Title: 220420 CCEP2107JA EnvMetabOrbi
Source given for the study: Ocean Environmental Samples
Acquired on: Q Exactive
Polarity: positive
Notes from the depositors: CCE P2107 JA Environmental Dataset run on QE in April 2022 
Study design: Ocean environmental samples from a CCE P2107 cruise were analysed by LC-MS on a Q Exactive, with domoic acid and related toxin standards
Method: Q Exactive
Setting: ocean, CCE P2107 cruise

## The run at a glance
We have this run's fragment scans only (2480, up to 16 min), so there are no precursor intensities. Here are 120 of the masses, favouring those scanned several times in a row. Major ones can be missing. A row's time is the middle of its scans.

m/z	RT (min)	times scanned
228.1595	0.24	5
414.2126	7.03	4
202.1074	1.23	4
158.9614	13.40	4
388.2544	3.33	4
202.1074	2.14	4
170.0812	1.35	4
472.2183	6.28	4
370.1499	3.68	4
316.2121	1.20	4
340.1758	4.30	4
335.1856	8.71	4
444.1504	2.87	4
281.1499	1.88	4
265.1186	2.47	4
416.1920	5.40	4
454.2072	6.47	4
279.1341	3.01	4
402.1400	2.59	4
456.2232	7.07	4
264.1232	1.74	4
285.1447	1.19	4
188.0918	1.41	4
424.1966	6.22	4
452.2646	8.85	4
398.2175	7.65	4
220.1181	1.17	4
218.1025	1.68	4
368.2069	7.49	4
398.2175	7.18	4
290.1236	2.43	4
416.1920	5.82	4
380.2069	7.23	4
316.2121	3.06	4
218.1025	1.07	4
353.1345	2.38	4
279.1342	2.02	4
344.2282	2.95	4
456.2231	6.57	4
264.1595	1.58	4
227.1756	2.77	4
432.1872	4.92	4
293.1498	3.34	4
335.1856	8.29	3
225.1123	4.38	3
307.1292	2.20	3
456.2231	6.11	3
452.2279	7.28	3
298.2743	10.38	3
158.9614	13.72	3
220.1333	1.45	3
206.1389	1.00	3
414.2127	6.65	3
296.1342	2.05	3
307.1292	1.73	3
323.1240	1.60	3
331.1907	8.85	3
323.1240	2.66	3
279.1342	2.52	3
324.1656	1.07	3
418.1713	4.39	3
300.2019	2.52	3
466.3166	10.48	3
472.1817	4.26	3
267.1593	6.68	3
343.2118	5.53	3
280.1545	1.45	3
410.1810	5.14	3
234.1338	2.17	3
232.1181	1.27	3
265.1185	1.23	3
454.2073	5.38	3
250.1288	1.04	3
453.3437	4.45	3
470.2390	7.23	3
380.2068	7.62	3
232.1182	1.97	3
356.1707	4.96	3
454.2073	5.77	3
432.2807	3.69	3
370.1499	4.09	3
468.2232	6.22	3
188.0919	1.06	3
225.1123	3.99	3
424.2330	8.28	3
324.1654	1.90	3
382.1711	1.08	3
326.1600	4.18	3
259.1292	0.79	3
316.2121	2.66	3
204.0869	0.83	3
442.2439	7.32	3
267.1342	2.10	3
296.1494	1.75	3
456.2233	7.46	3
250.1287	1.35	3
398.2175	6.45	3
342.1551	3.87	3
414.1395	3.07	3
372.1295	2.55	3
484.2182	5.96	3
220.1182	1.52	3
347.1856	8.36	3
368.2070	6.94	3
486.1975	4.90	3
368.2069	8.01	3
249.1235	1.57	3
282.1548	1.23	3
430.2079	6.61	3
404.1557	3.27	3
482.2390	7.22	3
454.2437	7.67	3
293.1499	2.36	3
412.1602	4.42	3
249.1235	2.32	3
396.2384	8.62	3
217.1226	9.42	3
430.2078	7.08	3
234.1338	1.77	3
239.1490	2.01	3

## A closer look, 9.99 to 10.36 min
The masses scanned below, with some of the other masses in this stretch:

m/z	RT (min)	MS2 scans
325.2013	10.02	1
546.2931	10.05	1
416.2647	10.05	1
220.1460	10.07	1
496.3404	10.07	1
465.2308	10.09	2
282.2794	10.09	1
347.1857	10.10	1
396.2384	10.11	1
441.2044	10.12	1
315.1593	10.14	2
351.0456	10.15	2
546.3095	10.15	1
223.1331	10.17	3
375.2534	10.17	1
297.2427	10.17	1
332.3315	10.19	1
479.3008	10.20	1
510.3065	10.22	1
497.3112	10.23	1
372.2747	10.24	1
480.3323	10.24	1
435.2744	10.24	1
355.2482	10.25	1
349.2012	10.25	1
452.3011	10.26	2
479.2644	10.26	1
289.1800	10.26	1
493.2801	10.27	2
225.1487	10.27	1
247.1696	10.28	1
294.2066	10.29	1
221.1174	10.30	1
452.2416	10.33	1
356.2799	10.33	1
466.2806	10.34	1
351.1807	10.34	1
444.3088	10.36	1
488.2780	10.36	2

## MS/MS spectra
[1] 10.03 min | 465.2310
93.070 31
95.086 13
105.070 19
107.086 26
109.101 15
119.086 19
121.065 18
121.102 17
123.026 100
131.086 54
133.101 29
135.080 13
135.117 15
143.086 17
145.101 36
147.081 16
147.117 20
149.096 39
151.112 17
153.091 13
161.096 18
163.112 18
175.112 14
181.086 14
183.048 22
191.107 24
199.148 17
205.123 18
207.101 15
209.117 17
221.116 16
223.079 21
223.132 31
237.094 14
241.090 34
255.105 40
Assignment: Ion formula probably C25H37O6S+.
Annotated peaks: 93.070 C7H9+ | 95.086 C7H11+ | 105.070 C8H9+ | 107.086 C8H11+ | 109.101 C8H13+ | 119.086 C9H11+ | 121.065 C8H9O+ | 121.102 C9H13+ | 123.026 C7H7S+ | 131.086 C10H11+ | 135.080 C9H11O+ | 135.117 C10H15+ | 143.086 C11H11+ | 147.081 C10H11O+ | 147.117 C11H15+ | 149.096 C10H13O+ | 151.112 C10H15O+ | 153.091 C9H13O2+ | 161.096 C11H13O+ | 163.112 C11H15O+ | 175.112 C12H15O+ | 181.086 C10H13O3+ | 183.048 C9H11O2S+ | 191.107 C12H15O2+ | 199.148 C15H19+ | 205.123 C13H17O2+ | 207.101 C12H15O3+ | 209.117 C12H17O3+ | 223.079 C12H15O2S+ | 223.132 C13H19O3+ | 237.094 C13H17O2S+ | 241.090 C12H17O3S+ | 255.105 C13H19O3S+

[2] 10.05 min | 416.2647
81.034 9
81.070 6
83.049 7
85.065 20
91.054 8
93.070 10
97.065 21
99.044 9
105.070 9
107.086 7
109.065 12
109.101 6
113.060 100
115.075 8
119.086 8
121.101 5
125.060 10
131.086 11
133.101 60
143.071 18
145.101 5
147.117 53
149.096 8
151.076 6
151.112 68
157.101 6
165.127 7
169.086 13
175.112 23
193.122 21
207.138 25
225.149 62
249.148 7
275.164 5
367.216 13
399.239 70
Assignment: C21H38NO7+; most likely C21H34O7 as [M+NH4]+. No structure assigned.
Annotated peaks: 81.034 C5H5O+ | 81.070 C6H9+ | 83.049 C5H7O+ | 85.065 C5H9O+ | 91.054 C7H7+ | 93.070 C7H9+ | 97.065 C6H9O+ | 99.044 C5H7O2+ | 105.070 C8H9+ | 107.086 C8H11+ | 109.065 C7H9O+ | 109.101 C8H13+ | 113.060 C6H9O2+ | 115.075 C6H11O2+ | 119.086 C9H11+ | 121.101 C9H13+ | 125.060 C7H9O2+ | 131.086 C10H11+ | 143.071 C7H11O3+ | 147.117 C11H15+ | 149.096 C10H13O+ | 151.076 C9H11O2+ | 151.112 C10H15O+ | 157.101 C12H13+ | 165.127 C11H17O+ | 169.086 C9H13O3+ | 175.112 C12H15O+ | 193.122 C12H17O2+ | 207.138 C13H19O2+ | 225.149 C13H21O3+ loss of C8H17NO4 | 399.239 C21H35O7+ loss of NH3

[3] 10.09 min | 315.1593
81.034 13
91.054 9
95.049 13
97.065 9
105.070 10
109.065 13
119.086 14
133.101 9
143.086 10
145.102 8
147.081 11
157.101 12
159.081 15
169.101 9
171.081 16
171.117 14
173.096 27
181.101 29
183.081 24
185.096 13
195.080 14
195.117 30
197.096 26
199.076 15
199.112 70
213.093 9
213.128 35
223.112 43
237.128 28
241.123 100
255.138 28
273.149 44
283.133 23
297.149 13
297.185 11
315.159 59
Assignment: The ion is C19H23O4+.
Annotated peaks: 81.034 C5H5O+ | 91.054 C7H7+ | 95.049 C6H7O+ | 97.065 C6H9O+ | 105.070 C8H9+ | 109.065 C7H9O+ | 119.086 C9H11+ loss of C10H12O4 | 143.086 C11H11+ loss of C8H12O4 | 147.081 C10H11O+ loss of C9H12O3 | 157.101 C12H13+ loss of C7H10O4 | 159.081 C11H11O+ loss of C8H12O3 | 169.101 C13H13+ loss of C6H10O4 | 171.081 C12H11O+ loss of C7H12O3 | 171.117 C13H15+ loss of C6H8O4 | 173.096 C12H13O+ loss of C7H10O3 | 181.101 C14H13+ loss of C5H10O4 | 183.081 C13H11O+ loss of C6H12O3 | 185.096 C13H13O+ loss of C6H10O3 | 195.080 C14H11O+ loss of C5H12O3 | 195.117 C15H15+ loss of C4H8O4 | 197.096 C14H13O+ loss of C5H10O3 | 199.076 C13H11O2+ loss of C6H12O2 | 199.112 C14H15O+ loss of C5H8O3 | 213.128 C15H17O+ loss of C4H6O3 | 223.112 C16H15O+ loss of C3H8O3 | 237.128 C17H17O+ loss of C2H6O3 | 241.123 C16H17O2+ loss of C3H6O2 | 255.138 C17H19O2+ loss of C2H4O2 | 273.149 C17H21O3+ loss of C2H2O | 283.133 C18H19O3+ loss of CH4O | 297.149 C19H21O3+ loss of H2O | 315.159 C19H23O4+ (precursor)

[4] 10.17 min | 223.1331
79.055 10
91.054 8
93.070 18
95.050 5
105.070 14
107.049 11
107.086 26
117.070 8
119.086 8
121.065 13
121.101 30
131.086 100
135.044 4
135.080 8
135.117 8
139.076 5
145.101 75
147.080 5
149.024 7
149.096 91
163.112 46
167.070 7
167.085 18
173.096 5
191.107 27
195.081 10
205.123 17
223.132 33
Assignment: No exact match. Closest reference: Methyl jasmonate, CCC=CCC1C(=O)CCC1CC(=O)OC ([M+H]+ 225.1485), shifted by -2.0157 (-H2). So [M+H]+ of C13H18O3. Likely change: two fewer hydrogens (one more ring or double bond). The scaffold is a hypothesis.
Annotated peaks: 79.055 C6H7+ loss of C7H12O3 | 91.054 C7H7+ loss of C6H12O3 | 93.070 C7H9+ loss of C6H10O3 | 95.050 C6H7O+ loss of C7H12O2 | 105.070 C8H9+ loss of C5H10O3 | 107.049 C7H7O+ loss of C6H12O2 | 107.086 C8H11+ loss of C5H8O3 | 117.070 C9H9+ loss of C4H10O3 | 119.086 C9H11+ loss of C4H8O3 | 121.065 C8H9O+ loss of C5H10O2 | 121.101 C9H13+ loss of C4H6O3 | 131.086 C10H11+ loss of C3H8O3 | 135.044 C8H7O2+ loss of C5H12O | 147.080 C10H11O+ loss of C3H8O2 | 149.096 C10H13O+ loss of C3H6O2 | 163.112 C11H15O+ loss of C2H4O2 | 167.070 C9H11O3+ loss of C4H8 | 173.096 C12H13O+ | 191.107 C12H15O2+ loss of CH4O | 205.123 C13H17O2+ loss of H2O | 223.132 C13H19O3+ (precursor)

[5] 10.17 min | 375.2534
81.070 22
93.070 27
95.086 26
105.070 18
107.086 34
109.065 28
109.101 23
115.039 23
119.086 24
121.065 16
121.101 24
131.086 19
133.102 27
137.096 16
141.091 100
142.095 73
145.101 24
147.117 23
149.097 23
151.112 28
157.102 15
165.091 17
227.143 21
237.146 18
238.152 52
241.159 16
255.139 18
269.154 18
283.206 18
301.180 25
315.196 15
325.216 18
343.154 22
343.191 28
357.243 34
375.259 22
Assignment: C23H35O4+; most likely C23H34O4 as [M+H]+. No structure assigned.
Annotated peaks: 81.070 C6H9+ | 93.070 C7H9+ | 95.086 C7H11+ | 105.070 C8H9+ | 107.086 C8H11+ | 109.065 C7H9O+ | 109.101 C8H13+ | 115.039 C5H7O3+ | 119.086 C9H11+ | 121.065 C8H9O+ | 121.101 C9H13+ | 131.086 C10H11+ | 137.096 C9H13O+ | 141.091 C8H13O2+ | 147.117 C11H15+ | 149.097 C10H13O+ | 151.112 C10H15O+ | 157.102 C12H13+ | 165.091 C10H13O2+ | 227.143 C16H19O+ loss of C7H16O3 | 241.159 C17H21O+ loss of C6H14O3 | 283.206 C20H27O+ loss of C3H8O3 | 301.180 C19H25O3+ loss of C4H10O | 315.196 C20H27O3+ loss of C3H8O | 325.216 C22H29O2+ | 357.243 C23H33O3+ loss of H2O

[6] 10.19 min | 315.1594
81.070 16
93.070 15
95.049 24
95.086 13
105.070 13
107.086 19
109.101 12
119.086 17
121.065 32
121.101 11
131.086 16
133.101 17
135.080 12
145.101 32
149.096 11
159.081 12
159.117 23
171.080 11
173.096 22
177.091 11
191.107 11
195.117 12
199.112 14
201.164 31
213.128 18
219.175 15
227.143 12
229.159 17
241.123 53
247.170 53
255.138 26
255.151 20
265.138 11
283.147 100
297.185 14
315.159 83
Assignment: The ion is C19H23O4+.
Annotated peaks: 81.070 C6H9+ | 93.070 C7H9+ | 95.049 C6H7O+ | 95.086 C7H11+ | 105.070 C8H9+ | 107.086 C8H11+ | 109.101 C8H13+ | 119.086 C9H11+ loss of C10H12O4 | 121.065 C8H9O+ loss of C11H14O3 | 121.101 C9H13+ loss of C10H10O4 | 131.086 C10H11+ loss of C9H12O4 | 135.080 C9H11O+ loss of C10H12O3 | 149.096 C10H13O+ loss of C9H10O3 | 159.081 C11H11O+ loss of C8H12O3 | 159.117 C12H15+ loss of C7H8O4 | 171.080 C12H11O+ loss of C7H12O3 | 173.096 C12H13O+ loss of C7H10O3 | 177.091 C11H13O2+ loss of C8H10O2 | 191.107 C12H15O2+ loss of C7H8O2 | 195.117 C15H15+ loss of C4H8O4 | 199.112 C14H15O+ loss of C5H8O3 | 201.164 C15H21+ loss of C4H2O4 | 213.128 C15H17O+ loss of C4H6O3 | 227.143 C16H19O+ loss of C3H4O3 | 229.159 C16H21O+ loss of C3H2O3 | 241.123 C16H17O2+ loss of C3H6O2 | 255.138 C17H19O2+ loss of C2H4O2 | 315.159 C19H23O4+ (precursor)

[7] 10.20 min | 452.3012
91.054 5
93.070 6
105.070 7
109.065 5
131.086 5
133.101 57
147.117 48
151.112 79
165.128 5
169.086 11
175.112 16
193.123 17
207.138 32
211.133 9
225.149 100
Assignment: C25H42NO6+; most likely C25H38O6 as [M+NH4]+. No structure assigned.
Annotated peaks: 91.054 C7H7+ | 93.070 C7H9+ | 105.070 C8H9+ | 109.065 C7H9O+ | 131.086 C10H11+ | 147.117 C11H15+ | 151.112 C10H15O+ | 165.128 C11H17O+ | 169.086 C9H13O3+ | 175.112 C12H15O+ | 193.123 C12H17O2+ | 207.138 C13H19O2+ | 211.133 C12H19O3+ | 225.149 C13H21O3+

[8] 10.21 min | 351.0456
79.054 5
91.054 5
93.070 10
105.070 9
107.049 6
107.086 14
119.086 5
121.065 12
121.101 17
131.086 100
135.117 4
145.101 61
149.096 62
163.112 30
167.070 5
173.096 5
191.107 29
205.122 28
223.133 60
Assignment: Candidate ion formulas, none certain: C17H16ClO4S+, score 0.21. Small ions: 149.096 C10H13O+, 131.086 C10H11+, 121.101 C9H13+, 121.065 C8H9O+, 107.086 C8H11+, 107.049 C7H7O+, 105.070 C8H9+, 93.070 C7H9+, 91.054 C7H7+, 79.054 C6H7+.

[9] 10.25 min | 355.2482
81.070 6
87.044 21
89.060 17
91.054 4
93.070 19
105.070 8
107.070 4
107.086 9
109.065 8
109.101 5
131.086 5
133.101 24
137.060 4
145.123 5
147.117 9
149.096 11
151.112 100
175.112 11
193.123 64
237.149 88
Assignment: The ion is C20H35O5+.
Annotated peaks: 81.070 C6H9+ | 87.044 C4H7O2+ | 91.054 C7H7+ | 93.070 C7H9+ | 105.070 C8H9+ | 107.070 C4H11O3+ | 107.086 C8H11+ | 109.065 C7H9O+ | 109.101 C8H13+ | 131.086 C10H11+ | 137.060 C8H9O2+ | 145.123 C8H17O2+ | 147.117 C11H15+ | 149.096 C10H13O+ | 151.112 C10H15O+ | 175.112 C12H15O+ | 193.123 C12H17O2+ loss of C8H18O3 | 237.149 C14H21O3+ loss of C6H14O2

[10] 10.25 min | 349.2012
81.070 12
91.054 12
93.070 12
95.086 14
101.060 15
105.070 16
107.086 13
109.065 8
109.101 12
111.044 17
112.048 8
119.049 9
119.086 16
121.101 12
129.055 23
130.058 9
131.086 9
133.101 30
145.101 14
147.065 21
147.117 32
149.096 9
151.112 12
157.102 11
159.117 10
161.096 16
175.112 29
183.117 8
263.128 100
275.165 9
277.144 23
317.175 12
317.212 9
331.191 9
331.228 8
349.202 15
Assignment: The ion is C20H29O5+.
Annotated peaks: 81.070 C6H9+ | 91.054 C7H7+ | 93.070 C7H9+ | 95.086 C7H11+ | 101.060 C5H9O2+ | 105.070 C8H9+ | 107.086 C8H11+ | 109.065 C7H9O+ | 109.101 C8H13+ | 111.044 C6H7O2+ | 119.049 C8H7O+ | 119.086 C9H11+ | 121.101 C9H13+ | 129.055 C6H9O3+ | 131.086 C10H11+ | 147.065 C6H11O4+ | 147.117 C11H15+ | 149.096 C10H13O+ | 151.112 C10H15O+ loss of C10H14O4 | 157.102 C12H13+ loss of C8H16O5 | 159.117 C12H15+ loss of C8H14O5 | 161.096 C11H13O+ loss of C9H16O4 | 175.112 C12H15O+ loss of C8H14O4 | 183.117 C14H15+ loss of C6H14O5 | 263.128 C15H19O4+ loss of C5H10O | 275.165 C17H23O3+ loss of C3H6O2 | 277.144 C16H21O4+ loss of C4H8O | 317.175 C19H25O4+ loss of CH4O | 331.191 C20H27O4+ loss of H2O | 349.202 C20H29O5+ (precursor)

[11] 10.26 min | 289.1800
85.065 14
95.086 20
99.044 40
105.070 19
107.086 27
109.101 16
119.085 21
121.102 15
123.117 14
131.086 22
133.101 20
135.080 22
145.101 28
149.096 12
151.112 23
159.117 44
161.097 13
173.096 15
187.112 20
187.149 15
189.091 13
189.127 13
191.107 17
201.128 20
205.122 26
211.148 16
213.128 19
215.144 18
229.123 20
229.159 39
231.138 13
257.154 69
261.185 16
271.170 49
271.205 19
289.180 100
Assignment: The ion is C18H25O3+.
Annotated peaks: 85.065 C5H9O+ | 95.086 C7H11+ loss of C11H14O3 | 99.044 C5H7O2+ loss of C13H18O | 105.070 C8H9+ loss of C10H16O3 | 107.086 C8H11+ loss of C10H14O3 | 109.101 C8H13+ loss of C10H12O3 | 119.085 C9H11+ loss of C9H14O3 | 121.102 C9H13+ loss of C9H12O3 | 123.117 C9H15+ loss of C9H10O3 | 131.086 C10H11+ loss of C8H14O3 | 135.080 C9H11O+ loss of C9H14O2 | 149.096 C10H13O+ loss of C8H12O2 | 151.112 C10H15O+ loss of C8H10O2 | 159.117 C12H15+ loss of C6H10O3 | 161.097 C11H13O+ loss of C7H12O2 | 173.096 C12H13O+ loss of C6H12O2 | 187.112 C13H15O+ loss of C5H10O2 | 187.149 C14H19+ loss of C4H6O3 | 189.091 C12H13O2+ loss of C6H12O | 189.127 C13H17O+ loss of C5H8O2 | 191.107 C12H15O2+ loss of C6H10O | 201.128 C14H17O+ loss of C4H8O2 | 205.122 C13H17O2+ loss of C5H8O | 211.148 C16H19+ loss of C2H6O3 | 213.128 C15H17O+ loss of C3H8O2 | 215.144 C15H19O+ loss of C3H6O2 | 229.123 C15H17O2+ loss of C3H8O | 229.159 C16H21O+ loss of C2H4O2 | 231.138 C15H19O2+ loss of C3H6O | 257.154 C17H21O2+ loss of CH4O | 261.185 C17H25O2+ loss of CO | 271.170 C18H23O2+ loss of H2O | 289.180 C18H25O3+ (precursor)

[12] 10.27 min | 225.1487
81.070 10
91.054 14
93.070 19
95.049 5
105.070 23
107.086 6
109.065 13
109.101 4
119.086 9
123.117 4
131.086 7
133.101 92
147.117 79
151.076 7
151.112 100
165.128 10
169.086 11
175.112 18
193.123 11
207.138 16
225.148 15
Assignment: The ion is C13H21O3+.
Annotated peaks: 81.070 C6H9+ loss of C7H12O3 | 91.054 C7H7+ loss of C6H14O3 | 93.070 C7H9+ loss of C6H12O3 | 95.049 C6H7O+ loss of C7H14O2 | 105.070 C8H9+ loss of C5H12O3 | 107.086 C8H11+ loss of C5H10O3 | 109.065 C7H9O+ loss of C6H12O2 | 109.101 C8H13+ loss of C5H8O3 | 119.086 C9H11+ loss of C4H10O3 | 123.117 C9H15+ loss of C4H6O3 | 131.086 C10H11+ | 147.117 C11H15+ loss of C2H6O3 | 151.076 C9H11O2+ loss of C4H10O | 151.112 C10H15O+ loss of C3H6O2 | 165.128 C11H17O+ loss of C2H4O2 | 169.086 C9H13O3+ loss of C4H8 | 175.112 C12H15O+ | 193.123 C12H17O2+ loss of CH4O | 207.138 C13H19O2+ loss of H2O | 225.148 C13H21O3+ (precursor)

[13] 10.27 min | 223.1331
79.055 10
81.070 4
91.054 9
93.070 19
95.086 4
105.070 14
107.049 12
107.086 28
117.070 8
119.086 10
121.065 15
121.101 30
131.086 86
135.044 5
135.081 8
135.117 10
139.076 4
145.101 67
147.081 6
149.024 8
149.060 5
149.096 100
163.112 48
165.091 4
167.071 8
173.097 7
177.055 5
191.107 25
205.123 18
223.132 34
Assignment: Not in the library, but it fragments like Methyl jasmonate (CCC=CCC1C(=O)CCC1CC(=O)OC) offset by -2.0157 = -H2. That gives C13H18O3 ([M+H]+). Probably two fewer hydrogens (one more ring or double bond); the site is not known. The formula is firmer than the structure.
Annotated peaks: 79.055 C6H7+ loss of C7H12O3 | 81.070 C6H9+ loss of C7H10O3 | 91.054 C7H7+ loss of C6H12O3 | 93.070 C7H9+ loss of C6H10O3 | 95.086 C7H11+ loss of C6H8O3 | 105.070 C8H9+ loss of C5H10O3 | 107.049 C7H7O+ loss of C6H12O2 | 107.086 C8H11+ loss of C5H8O3 | 117.070 C9H9+ loss of C4H10O3 | 119.086 C9H11+ loss of C4H8O3 | 121.065 C8H9O+ loss of C5H10O2 | 121.101 C9H13+ loss of C4H6O3 | 131.086 C10H11+ loss of C3H8O3 | 135.044 C8H7O2+ loss of C5H12O | 147.081 C10H11O+ loss of C3H8O2 | 149.060 C9H9O2+ loss of C4H10O | 149.096 C10H13O+ loss of C3H6O2 | 163.112 C11H15O+ loss of C2H4O2 | 165.091 C10H13O2+ loss of C3H6O | 167.071 C9H11O3+ loss of C4H8 | 173.097 C12H13O+ | 191.107 C12H15O2+ loss of CH4O | 205.123 C13H17O2+ loss of H2O | 223.132 C13H19O3+ (precursor)

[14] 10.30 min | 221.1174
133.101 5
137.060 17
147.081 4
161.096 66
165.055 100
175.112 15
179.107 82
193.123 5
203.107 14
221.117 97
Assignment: The ion is C13H17O3+.
Annotated peaks: 137.060 C8H9O2+ loss of C5H8O | 147.081 C10H11O+ loss of C3H6O2 | 161.096 C11H13O+ loss of C2H4O2 | 165.055 C9H9O3+ loss of C4H8 | 175.112 C12H15O+ loss of CH2O2 | 179.107 C11H15O2+ loss of C2H2O | 193.123 C12H17O2+ loss of CO | 203.107 C13H15O2+ loss of H2O | 221.117 C13H17O3+ (precursor)

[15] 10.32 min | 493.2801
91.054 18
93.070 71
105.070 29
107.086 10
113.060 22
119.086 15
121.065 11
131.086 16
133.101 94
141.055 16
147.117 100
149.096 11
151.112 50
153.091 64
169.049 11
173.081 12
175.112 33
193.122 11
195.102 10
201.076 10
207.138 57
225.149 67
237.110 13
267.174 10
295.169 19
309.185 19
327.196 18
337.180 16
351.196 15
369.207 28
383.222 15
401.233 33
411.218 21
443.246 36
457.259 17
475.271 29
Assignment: C27H41O8+; most likely C27H40O8 as [M+H]+. No structure assigned.
Annotated peaks: 91.054 C7H7+ | 93.070 C7H9+ | 105.070 C8H9+ | 107.086 C8H11+ | 113.060 C6H9O2+ | 119.086 C9H11+ | 121.065 C8H9O+ | 131.086 C10H11+ | 141.055 C7H9O3+ | 147.117 C11H15+ | 149.096 C10H13O+ | 151.112 C10H15O+ | 153.091 C9H13O2+ | 169.049 C8H9O4+ | 173.081 C8H13O4+ | 175.112 C12H15O+ | 193.122 C12H17O2+ | 195.102 C11H15O3+ | 201.076 C9H13O5+ | 207.138 C13H19O2+ | 225.149 C13H21O3+ | 267.174 C19H23O+ | 327.196 C21H27O3+ loss of C6H14O5 | 383.222 C24H31O4+ | 401.233 C24H33O5+ loss of C3H8O3 | 411.218 C25H31O5+ | 457.259 C27H37O6+ loss of 2 H2O

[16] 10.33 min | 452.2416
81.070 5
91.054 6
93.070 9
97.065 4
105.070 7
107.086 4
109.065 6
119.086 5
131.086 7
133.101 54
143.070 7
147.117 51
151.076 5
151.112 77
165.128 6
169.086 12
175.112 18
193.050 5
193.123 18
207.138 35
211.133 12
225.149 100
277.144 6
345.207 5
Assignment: Candidate ion formulas, none certain: C20H39NO8P+, score 0.12. Small ions: 169.086 C9H13O3+, 165.128 C11H17O+, 151.112 C10H15O+, 147.117 C11H15+, 143.070 C7H11O3+, 131.086 C10H11+, 109.065 C7H9O+, 105.070 C8H9+, 93.070 C7H9+, 91.054 C7H7+.

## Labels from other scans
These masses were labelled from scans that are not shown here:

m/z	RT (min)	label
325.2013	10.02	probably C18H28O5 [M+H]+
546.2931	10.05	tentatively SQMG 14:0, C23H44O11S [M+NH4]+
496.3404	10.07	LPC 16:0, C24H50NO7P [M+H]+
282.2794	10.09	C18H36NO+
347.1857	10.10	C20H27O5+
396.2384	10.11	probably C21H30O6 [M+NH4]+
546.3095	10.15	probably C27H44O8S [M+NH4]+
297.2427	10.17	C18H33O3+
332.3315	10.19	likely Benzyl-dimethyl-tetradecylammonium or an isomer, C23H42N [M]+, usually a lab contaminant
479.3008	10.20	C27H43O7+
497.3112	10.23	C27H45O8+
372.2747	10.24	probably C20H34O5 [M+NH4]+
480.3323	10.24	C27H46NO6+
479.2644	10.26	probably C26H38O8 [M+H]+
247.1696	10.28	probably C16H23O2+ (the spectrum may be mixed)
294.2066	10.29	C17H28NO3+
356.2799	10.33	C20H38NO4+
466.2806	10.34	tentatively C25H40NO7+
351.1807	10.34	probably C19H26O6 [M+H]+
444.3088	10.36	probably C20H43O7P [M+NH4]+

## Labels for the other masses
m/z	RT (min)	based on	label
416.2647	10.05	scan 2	probably C21H34O7 [M+NH4]+
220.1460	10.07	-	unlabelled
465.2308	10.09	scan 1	tentatively C25H37O6S+
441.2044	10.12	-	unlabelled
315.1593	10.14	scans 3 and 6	C19H23O4+
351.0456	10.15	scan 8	unlabelled
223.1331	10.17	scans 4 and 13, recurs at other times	probably C13H18O3 [M+H]+ (perhaps background, or a peak's tail)
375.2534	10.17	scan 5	probably C23H34O4 [M+H]+
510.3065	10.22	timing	probably [M+NH4]+ of the molecule that gives 493.2801 (C27H40O8)
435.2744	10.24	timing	probably [M+H]+ of the molecule that gives 452.3011 (C25H38O6)
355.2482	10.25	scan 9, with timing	probably [M+H]+ of the molecule that gives 372.2747 (C20H34O5)
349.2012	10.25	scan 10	C20H29O5+
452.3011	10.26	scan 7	probably C25H38O6 [M+NH4]+
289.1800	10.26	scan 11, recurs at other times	C18H25O3+ (perhaps background, or a peak's tail)
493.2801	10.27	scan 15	probably C27H40O8 [M+H]+
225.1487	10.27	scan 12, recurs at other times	C13H21O3+ (perhaps background, or a peak's tail)
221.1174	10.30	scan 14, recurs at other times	C13H17O3+ (perhaps background, or a peak's tail)
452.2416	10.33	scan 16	unlabelled
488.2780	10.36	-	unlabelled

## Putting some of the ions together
- At 10.24 min, 2 masses probably come from one molecule, C20H34O5: 372.2747 [M+NH4]+ and 355.2482 [M+H]+.
- At 10.26 min, 2 masses probably come from one molecule, C25H38O6: 452.3011 [M+NH4]+ and 435.2744 [M+H]+.
- At 10.27 min, 2 masses probably come from one molecule, C27H40O8: 493.2801 [M+H]+ and 510.3065 [M+NH4]+.